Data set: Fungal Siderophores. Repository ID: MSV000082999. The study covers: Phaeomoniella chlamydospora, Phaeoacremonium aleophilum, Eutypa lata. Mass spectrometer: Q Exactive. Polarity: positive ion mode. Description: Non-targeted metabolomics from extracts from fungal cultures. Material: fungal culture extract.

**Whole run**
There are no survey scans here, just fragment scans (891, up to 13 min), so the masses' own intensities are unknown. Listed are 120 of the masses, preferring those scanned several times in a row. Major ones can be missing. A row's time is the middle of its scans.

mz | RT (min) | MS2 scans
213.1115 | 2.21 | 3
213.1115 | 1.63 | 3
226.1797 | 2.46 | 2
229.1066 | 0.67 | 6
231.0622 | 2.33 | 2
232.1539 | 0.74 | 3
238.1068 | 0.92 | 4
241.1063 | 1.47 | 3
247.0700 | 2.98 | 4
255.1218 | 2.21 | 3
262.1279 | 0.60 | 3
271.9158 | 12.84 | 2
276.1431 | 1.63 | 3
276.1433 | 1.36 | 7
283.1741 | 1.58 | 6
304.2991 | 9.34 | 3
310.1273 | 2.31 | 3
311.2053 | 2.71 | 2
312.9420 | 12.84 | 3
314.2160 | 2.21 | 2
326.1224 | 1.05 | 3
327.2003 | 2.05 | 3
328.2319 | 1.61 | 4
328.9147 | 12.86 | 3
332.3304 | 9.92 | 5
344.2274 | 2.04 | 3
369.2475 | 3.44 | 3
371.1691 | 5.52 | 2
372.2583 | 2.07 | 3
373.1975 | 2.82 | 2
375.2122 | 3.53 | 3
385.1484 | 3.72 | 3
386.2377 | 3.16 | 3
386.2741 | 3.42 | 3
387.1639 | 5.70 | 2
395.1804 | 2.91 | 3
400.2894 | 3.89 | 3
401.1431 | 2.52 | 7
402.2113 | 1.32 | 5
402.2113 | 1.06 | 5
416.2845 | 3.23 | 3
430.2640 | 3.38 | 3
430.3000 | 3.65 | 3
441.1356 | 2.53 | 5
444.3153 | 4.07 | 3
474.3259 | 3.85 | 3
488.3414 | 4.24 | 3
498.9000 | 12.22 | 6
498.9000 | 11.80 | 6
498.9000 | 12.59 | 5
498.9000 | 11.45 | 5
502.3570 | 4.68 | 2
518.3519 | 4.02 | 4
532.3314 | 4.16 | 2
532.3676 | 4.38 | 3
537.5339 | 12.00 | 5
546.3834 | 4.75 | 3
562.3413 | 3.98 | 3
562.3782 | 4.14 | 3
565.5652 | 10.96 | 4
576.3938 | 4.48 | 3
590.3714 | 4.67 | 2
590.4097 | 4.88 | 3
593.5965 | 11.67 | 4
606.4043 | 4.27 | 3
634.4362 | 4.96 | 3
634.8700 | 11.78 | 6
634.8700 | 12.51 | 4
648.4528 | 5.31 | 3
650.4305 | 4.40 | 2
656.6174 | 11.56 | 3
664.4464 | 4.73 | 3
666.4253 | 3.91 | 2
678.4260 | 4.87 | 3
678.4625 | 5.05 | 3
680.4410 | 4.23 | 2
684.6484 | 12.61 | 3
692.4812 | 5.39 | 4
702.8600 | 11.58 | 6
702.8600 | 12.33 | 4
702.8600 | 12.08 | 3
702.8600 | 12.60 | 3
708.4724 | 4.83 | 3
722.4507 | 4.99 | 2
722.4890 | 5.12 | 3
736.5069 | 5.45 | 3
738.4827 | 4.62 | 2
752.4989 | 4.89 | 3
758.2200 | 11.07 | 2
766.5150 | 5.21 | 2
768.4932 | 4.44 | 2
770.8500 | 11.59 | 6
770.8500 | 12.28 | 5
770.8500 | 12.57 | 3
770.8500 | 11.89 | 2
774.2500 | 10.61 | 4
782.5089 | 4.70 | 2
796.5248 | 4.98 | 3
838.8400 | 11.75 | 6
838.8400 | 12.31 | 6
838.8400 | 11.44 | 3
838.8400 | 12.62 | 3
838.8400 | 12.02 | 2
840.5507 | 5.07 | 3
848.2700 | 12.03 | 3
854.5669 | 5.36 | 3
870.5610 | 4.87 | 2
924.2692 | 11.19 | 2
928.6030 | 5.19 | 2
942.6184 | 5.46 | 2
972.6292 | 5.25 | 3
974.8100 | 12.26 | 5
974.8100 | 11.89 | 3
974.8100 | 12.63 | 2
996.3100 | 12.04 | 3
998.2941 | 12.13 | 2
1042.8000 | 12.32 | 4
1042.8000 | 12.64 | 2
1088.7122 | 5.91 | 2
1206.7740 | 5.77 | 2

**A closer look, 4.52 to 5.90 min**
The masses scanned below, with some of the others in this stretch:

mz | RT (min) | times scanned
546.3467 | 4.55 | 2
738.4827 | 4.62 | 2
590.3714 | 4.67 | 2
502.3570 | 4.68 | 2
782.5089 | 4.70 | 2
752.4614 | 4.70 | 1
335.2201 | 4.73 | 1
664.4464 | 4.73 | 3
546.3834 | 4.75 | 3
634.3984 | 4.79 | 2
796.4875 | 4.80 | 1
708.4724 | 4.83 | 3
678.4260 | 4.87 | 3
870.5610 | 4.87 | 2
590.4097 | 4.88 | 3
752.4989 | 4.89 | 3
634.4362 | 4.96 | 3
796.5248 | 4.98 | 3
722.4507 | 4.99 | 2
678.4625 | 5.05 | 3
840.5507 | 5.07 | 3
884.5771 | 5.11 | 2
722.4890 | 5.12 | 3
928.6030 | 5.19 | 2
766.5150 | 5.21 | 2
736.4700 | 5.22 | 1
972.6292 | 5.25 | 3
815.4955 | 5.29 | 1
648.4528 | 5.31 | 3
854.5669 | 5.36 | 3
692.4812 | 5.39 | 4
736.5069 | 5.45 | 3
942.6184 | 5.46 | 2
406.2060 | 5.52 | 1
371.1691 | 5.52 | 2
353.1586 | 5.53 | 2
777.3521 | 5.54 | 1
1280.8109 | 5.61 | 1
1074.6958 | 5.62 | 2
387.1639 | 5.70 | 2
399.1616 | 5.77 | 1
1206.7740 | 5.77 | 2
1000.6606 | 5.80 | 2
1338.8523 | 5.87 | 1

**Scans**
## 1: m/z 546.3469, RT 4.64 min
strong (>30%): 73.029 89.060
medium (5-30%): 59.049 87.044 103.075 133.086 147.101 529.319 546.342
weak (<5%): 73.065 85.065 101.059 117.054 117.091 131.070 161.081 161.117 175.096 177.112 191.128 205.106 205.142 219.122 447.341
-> Likely formula C24H48O12 ([M+NH4]+, ion C24H52NO12+).
Chance of each structure for C24H48O12 [M+NH4]+:
  CCOC(=O)CCOCCOCCOCCOCCOCCOCCOCCOCCOCCOC: 0.12
  other: 0.88
Assigned peaks:
  59.049: C3H7O+
  73.029: C3H5O2+
  87.044: C4H7O2+
  89.060: C4H9O2+
  101.059: C5H9O2+
  103.075: C5H11O2+
  147.101: C7H15O3+
  205.106: C9H17O5+
  546.342: C24H52NO12+ precursor

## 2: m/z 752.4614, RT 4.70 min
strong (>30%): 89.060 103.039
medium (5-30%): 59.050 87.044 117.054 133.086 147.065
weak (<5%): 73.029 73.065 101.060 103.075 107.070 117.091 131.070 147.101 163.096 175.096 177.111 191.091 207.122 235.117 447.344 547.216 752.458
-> Likely formula C33H66O17 ([M+NH4]+, ion C33H70NO17+). Likely class: Carboxylic acids and derivatives.
Assigned peaks:
  59.050: C3H7O+
  87.044: C4H7O2+
  89.060: C4H9O2+
  101.060: C5H9O2+
  103.039: C4H7O3+
  117.054: C5H9O3+
  131.070: C6H11O3+
  147.065: C6H11O4+
  752.458: C33H70NO17+ precursor

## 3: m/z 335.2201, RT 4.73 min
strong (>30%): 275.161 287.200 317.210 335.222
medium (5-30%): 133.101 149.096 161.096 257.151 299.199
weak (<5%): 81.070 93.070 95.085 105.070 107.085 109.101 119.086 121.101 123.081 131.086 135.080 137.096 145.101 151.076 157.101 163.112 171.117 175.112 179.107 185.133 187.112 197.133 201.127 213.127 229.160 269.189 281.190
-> Likely formula C20H30O4 ([M+H]+, ion C20H31O4+).
Assigned peaks:
  95.085: C7H11+
  107.085: C8H11+
  109.101: C8H13+
  119.086: C9H11+
  121.101: C9H13+
  123.081: C8H11O+
  135.080: C9H11O+
  137.096: C9H13O+
  149.096: C10H13O+
  157.101: C12H13+
  161.096: C11H13O+
  179.107: C11H15O2+
  281.190: C20H25O+
  287.200: C19H27O2+
  299.199: C20H27O2+
  317.210: C20H29O3+
  335.222: C20H31O4+ precursor

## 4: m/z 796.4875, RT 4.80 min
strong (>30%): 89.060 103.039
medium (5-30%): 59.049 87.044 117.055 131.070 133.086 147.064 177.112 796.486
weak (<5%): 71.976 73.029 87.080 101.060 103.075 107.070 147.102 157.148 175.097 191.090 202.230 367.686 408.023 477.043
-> Likely formula C35H70O18 ([M+NH4]+, ion C35H74NO18+).
Assigned peaks:
  59.049: C3H7O+
  87.044: C4H7O2+
  89.060: C4H9O2+
  103.039: C4H7O3+
  103.075: C5H11O2+
  117.055: C5H9O3+
  131.070: C6H11O3+
  147.064: C6H11O4+
  796.486: C35H74NO18+ precursor

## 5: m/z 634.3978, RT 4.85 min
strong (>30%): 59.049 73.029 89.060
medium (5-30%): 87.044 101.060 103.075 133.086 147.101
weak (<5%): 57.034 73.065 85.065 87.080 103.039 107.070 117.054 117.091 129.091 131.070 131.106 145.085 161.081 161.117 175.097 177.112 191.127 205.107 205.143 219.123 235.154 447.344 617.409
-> Likely formula C28H56O14 ([M+NH4]+, ion C28H60NO14+). This scan alone may not settle the call.
Chance of each structure for C28H56O14 [M+NH4]+:
  CC(C)(C)OC(=O)COCCOCCOCCOCCOCCOCCOCCOCCOCCOCCOCCO: 0.24
  COC(=O)COCCOCCOCCOCCOCCOCCOCCOCCOCCOCCOCCOC(C)C: 0.08
  CCOCCOCCOCCOCCOCCOCCOCCOCCOCCOCCOCCOCCC(=O)OC: 0.03
  other: 0.65
Assigned peaks:
  59.049: C3H7O+
  73.029: C3H5O2+
  87.044: C4H7O2+
  89.060: C4H9O2+
  101.060: C5H9O2+
  103.075: C5H11O2+
  147.101: C7H15O3+

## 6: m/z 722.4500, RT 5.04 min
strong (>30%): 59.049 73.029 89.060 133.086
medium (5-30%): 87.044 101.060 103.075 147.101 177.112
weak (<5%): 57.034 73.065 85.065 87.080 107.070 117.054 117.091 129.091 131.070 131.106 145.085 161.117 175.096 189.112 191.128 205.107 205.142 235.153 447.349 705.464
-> Likely formula C32H64O16 ([M+NH4]+, ion C32H68NO16+). This scan alone may not settle the call.
Chance of each structure for C32H64O16 [M+NH4]+:
  CC(C)(C)OC(=O)COCCOCCOCCOCCOCCOCCOCCOCCOCCOCCOCCOCCOCCO: 0.39
  other: 0.61
Assigned peaks:
  59.049: C3H7O+
  73.029: C3H5O2+
  87.044: C4H7O2+
  89.060: C4H9O2+
  101.060: C5H9O2+
  103.075: C5H11O2+
  147.101: C7H15O3+
  191.128: C9H19O4+

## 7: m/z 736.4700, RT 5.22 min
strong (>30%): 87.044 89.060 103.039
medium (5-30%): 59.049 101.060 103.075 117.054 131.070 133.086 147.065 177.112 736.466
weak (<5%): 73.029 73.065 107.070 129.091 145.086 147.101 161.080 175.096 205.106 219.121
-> Likely formula C33H66O16 ([M+NH4]+, ion C33H70NO16+).
Chance of each structure for C33H66O16 [M+NH4]+:
  COCCOCCOCCOCCOCCOCCOCCOCCOCCOCCOCCOCCOCCOCC(=O)OC(C)(C)C: 0.24
  COC(=O)CCOCCOCCOCCOCCOCCOCCOCCOCCOCCOCCOCCOCCOCCOC(C)C (in silico): 0.04
  other: 0.72
Assigned peaks:
  59.049: C3H7O+
  73.029: C3H5O2+
  87.044: C4H7O2+
  89.060: C4H9O2+
  101.060: C5H9O2+
  103.039: C4H7O3+
  103.075: C5H11O2+
  117.054: C5H9O3+
  131.070: C6H11O3+
  147.065: C6H11O4+
  736.466: C33H70NO16+ precursor

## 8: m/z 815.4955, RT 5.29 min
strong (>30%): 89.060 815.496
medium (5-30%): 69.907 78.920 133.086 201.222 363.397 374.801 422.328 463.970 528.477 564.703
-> Small ions: 89.060 C4H9O2+.

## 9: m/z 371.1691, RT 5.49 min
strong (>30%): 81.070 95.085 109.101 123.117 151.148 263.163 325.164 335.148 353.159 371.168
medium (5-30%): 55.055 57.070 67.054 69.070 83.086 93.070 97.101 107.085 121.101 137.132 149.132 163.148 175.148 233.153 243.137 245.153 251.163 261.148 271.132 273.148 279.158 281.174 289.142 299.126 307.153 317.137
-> Composition C18H27O8+; not identified further.
Assigned peaks:
  55.055: C4H7+
  57.070: C4H9+
  67.054: C5H7+
  69.070: C5H9+
  81.070: C6H9+
  83.086: C6H11+
  93.070: C7H9+
  95.085: C7H11+
  97.101: C7H13+
  107.085: C8H11+
  109.101: C8H13+
  121.101: C9H13+
  123.117: C9H15+
  137.132: C10H17+
  149.132: C11H17+
  151.148: C11H19+
  163.148: C12H19+
  175.148: C13H19+
  233.153: C15H21O2+
  243.137: C16H19O2+
  245.153: C16H21O2+
  251.163: C15H23O3+
  261.148: C16H21O3+
  263.163: C16H23O3+
  271.132: C17H19O3+
  273.148: C17H21O3+
  279.158: C16H23O4+
  281.174: C16H25O4+
  289.142: C17H21O4+
  299.126: C18H19O4+
  307.153: C17H23O5+
  317.137: C18H21O5+
  325.164: C17H25O6+
  335.148: C18H23O6+
  353.159: C18H25O7+
  371.168: C18H27O8+ precursor

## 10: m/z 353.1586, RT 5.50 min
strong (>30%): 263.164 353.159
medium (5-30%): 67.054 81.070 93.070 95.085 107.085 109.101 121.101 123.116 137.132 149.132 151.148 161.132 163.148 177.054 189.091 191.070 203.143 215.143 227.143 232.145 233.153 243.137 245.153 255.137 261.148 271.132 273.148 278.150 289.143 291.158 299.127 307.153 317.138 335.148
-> Composition C18H25O7+; not identified further.
Assigned peaks:
  67.054: C5H7+
  81.070: C6H9+
  93.070: C7H9+
  95.085: C7H11+
  107.085: C8H11+
  109.101: C8H13+
  121.101: C9H13+
  123.116: C9H15+
  137.132: C10H17+
  149.132: C11H17+
  151.148: C11H19+
  161.132: C12H17+
  163.148: C12H19+
  177.054: C10H9O3+
  189.091: C12H13O2+
  191.070: C11H11O3+
  203.143: C14H19O+
  215.143: C15H19O+
  227.143: C16H19O+
  232.145: C15H20O2+•
  233.153: C15H21O2+
  243.137: C16H19O2+
  245.153: C16H21O2+
  255.137: C17H19O2+
  261.148: C16H21O3+
  263.164: C16H23O3+
  271.132: C17H19O3+
  273.148: C17H21O3+
  278.150: C16H22O4+•
  289.143: C17H21O4+
  291.158: C17H23O4+
  299.127: C18H19O4+
  307.153: C17H23O5+
  317.138: C18H21O5+
  335.148: C18H23O6+
  353.159: C18H25O7+ precursor

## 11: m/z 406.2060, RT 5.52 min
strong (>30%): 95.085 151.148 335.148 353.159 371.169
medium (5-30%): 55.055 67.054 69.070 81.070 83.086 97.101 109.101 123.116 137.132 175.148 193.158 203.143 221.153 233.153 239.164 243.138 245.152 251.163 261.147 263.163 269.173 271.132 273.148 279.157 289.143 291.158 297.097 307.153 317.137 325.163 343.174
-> Likely formula C18H28O9 ([M+NH4]+, ion C18H32NO9+).
Assigned peaks:
  55.055: C4H7+
  67.054: C5H7+
  69.070: C5H9+
  81.070: C6H9+
  83.086: C6H11+
  95.085: C7H11+
  97.101: C7H13+
  109.101: C8H13+
  123.116: C9H15+
  137.132: C10H17+
  151.148: C11H19+
  175.148: C13H19+
  193.158: C13H21O+
  203.143: C14H19O+
  221.153: C14H21O2+
  233.153: C15H21O2+
  239.164: C14H23O3+
  243.138: C16H19O2+
  245.152: C16H21O2+
  251.163: C15H23O3+
  261.147: C16H21O3+
  263.163: C16H23O3+
  269.173: C15H25O4+
  271.132: C17H19O3+
  273.148: C17H21O3+
  289.143: C17H21O4+
  291.158: C17H23O4+
  307.153: C17H23O5+
  317.137: C18H21O5+
  335.148: C18H23O6+
  343.174: C17H27O7+
  353.159: C18H25O7+
  371.169: C18H27O8+

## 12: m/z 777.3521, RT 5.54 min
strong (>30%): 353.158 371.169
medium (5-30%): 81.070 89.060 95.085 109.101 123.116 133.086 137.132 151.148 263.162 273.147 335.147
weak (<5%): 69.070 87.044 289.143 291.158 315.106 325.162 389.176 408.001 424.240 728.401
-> Elutes with scan 11, and the two masses fit one molecule, C18H28O9, as [M+NH4]+ there and [2M+H]+ here. The ion is then C36H57O18+.
Assigned peaks:
  69.070: C5H9+
  81.070: C6H9+
  89.060: C4H9O2+
  95.085: C7H11+
  109.101: C8H13+
  123.116: C9H15+
  137.132: C10H17+
  151.148: C11H19+
  289.143: C17H21O4+
  315.106: C14H19O8+
  371.169: C18H27O8+

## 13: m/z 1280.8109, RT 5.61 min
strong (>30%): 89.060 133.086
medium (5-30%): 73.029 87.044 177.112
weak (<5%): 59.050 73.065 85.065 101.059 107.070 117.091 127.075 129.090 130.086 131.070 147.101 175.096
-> Small ions: 89.060 C4H9O2+, 87.044 C4H7O2+, 73.029 C3H5O2+.

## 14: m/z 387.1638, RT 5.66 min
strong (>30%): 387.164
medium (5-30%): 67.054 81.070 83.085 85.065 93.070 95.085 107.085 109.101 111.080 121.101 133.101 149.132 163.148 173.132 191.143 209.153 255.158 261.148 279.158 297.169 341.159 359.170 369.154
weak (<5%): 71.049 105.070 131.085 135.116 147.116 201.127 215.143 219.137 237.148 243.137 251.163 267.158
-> Ion formula probably C18H27O9+.
Assigned peaks:
  67.054: C5H7+
  71.049: C4H7O+
  81.070: C6H9+
  83.085: C6H11+
  85.065: C5H9O+
  93.070: C7H9+
  95.085: C7H11+
  105.070: C8H9+
  107.085: C8H11+
  109.101: C8H13+
  111.080: C7H11O+
  121.101: C9H13+
  131.085: C10H11+
  135.116: C10H15+
  147.116: C11H15+
  149.132: C11H17+
  163.148: C12H19+
  173.132: C13H17+
  191.143: C13H19O+
  201.127: C14H17O+
  209.153: C13H21O2+
  215.143: C15H19O+
  219.137: C14H19O2+
  237.148: C14H21O3+
  243.137: C16H19O2+
  251.163: C15H23O3+
  255.158: C14H23O4+
  261.148: C16H21O3+
  267.158: C15H23O4+
  279.158: C16H23O4+
  297.169: C16H25O5+
  341.159: C17H25O7+
  359.170: C17H27O8+
  369.154: C18H25O8+
  387.164: C18H27O9+ precursor

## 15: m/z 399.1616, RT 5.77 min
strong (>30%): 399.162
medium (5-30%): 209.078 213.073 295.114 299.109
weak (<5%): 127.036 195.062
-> Likely formula C17H28O9 ([M+Na]+, ion C17H28NaO9+).
Chance of each structure for C17H28O9 [M+Na]+:
  COC(=O)CC(C)OC(=O)CC(C)OC(=O)CC(C)OC(=O)CC(C)O (in silico): 0.20
  other: 0.80
Assigned peaks:
  195.062: C8H12NaO4+
  209.078: C9H14NaO4+
  213.073: C8H14NaO5+
  295.114: C13H20NaO6+
  299.109: C12H20NaO7+
  399.162: C17H28NaO9+ precursor

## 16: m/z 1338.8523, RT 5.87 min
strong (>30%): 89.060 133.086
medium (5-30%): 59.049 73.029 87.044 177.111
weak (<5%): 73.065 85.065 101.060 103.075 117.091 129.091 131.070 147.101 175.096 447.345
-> Small ions: 89.060 C4H9O2+, 87.044 C4H7O2+, 73.029 C3H5O2+, 59.049 C3H7O+.

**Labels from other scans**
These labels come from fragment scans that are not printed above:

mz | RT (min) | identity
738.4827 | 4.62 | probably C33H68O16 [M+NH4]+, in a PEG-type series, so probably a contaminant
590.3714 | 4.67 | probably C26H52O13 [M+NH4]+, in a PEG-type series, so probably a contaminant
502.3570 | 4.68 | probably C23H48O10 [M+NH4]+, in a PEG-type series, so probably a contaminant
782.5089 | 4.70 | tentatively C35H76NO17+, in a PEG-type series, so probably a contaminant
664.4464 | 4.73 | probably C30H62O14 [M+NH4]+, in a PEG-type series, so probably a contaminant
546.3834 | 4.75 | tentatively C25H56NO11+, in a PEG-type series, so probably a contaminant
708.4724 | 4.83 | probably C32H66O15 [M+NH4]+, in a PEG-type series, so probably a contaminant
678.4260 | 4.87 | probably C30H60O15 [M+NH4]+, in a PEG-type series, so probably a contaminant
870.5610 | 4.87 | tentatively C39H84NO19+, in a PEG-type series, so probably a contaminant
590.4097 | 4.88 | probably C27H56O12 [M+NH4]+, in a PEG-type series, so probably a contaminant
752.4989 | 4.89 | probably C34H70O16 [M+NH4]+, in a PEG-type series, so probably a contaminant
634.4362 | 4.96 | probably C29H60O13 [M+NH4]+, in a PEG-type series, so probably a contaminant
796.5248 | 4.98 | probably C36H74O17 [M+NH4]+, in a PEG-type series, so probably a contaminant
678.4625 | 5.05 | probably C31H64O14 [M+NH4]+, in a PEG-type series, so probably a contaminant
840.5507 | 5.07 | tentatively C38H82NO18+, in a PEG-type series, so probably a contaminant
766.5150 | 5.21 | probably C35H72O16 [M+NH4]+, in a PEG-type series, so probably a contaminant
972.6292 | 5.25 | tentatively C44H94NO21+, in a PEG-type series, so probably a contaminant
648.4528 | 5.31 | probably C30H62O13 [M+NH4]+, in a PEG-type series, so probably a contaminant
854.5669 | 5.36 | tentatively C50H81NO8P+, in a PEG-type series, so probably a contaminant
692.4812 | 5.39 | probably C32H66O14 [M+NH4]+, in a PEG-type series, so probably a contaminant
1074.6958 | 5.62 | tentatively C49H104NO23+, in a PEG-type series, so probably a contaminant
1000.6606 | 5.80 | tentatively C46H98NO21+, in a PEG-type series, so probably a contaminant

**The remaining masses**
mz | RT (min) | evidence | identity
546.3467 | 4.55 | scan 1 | probably C24H48O12 [M+NH4]+, in a PEG-type series, so probably a contaminant
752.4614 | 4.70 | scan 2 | probably C33H66O17 [M+NH4]+, in a PEG-type series, so probably a contaminant
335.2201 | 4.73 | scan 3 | probably C20H30O4 [M+H]+
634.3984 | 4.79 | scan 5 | probably C28H56O14 [M+NH4]+, in a PEG-type series, so probably a contaminant
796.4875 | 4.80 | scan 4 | probably C35H70O18 [M+NH4]+, in a PEG-type series, so probably a contaminant
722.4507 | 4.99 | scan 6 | probably C32H64O16 [M+NH4]+, in a PEG-type series, so probably a contaminant
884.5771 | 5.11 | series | likely an ethoxylated polymer, one of a series 44.026 Da apart in neutral mass
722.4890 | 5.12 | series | likely an ethoxylated polymer, one of a series 44.026 Da apart in neutral mass
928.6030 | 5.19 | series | likely an ethoxylated polymer, one of a series 44.026 Da apart in neutral mass
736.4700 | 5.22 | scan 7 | probably C33H66O16 [M+NH4]+
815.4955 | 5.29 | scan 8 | unassigned
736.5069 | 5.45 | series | likely an ethoxylated polymer, one of a series 44.026 Da apart in neutral mass
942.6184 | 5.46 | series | likely an ethoxylated polymer, one of a series 44.026 Da apart in neutral mass
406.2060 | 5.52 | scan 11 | probably C18H28O9 [M+NH4]+
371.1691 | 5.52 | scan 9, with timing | probably [M+H-H2O]+ of the molecule that gives 406.2060 (C18H28O9)
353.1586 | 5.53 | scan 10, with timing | probably [M+H-2H2O]+ of the molecule that gives 406.2060 (C18H28O9)
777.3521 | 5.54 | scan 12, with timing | probably [2M+H]+ of the molecule that gives 406.2060 (C18H28O9)
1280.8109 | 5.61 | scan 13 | unassigned
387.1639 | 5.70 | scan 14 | tentatively C18H27O9+
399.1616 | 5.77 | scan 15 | probably C17H28O9 [M+Na]+
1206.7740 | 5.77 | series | likely an ethoxylated polymer, one of a series 44.026 Da apart in neutral mass
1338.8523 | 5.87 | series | likely an ethoxylated polymer, one of a series 44.026 Da apart in neutral mass

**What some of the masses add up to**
- At 5.52 min, 4 masses probably come from one molecule, C18H28O9: 406.2060 [M+NH4]+, 371.1691 [M+H-H2O]+, 353.1586 [M+H-2H2O]+ and 777.3521 [2M+H]+.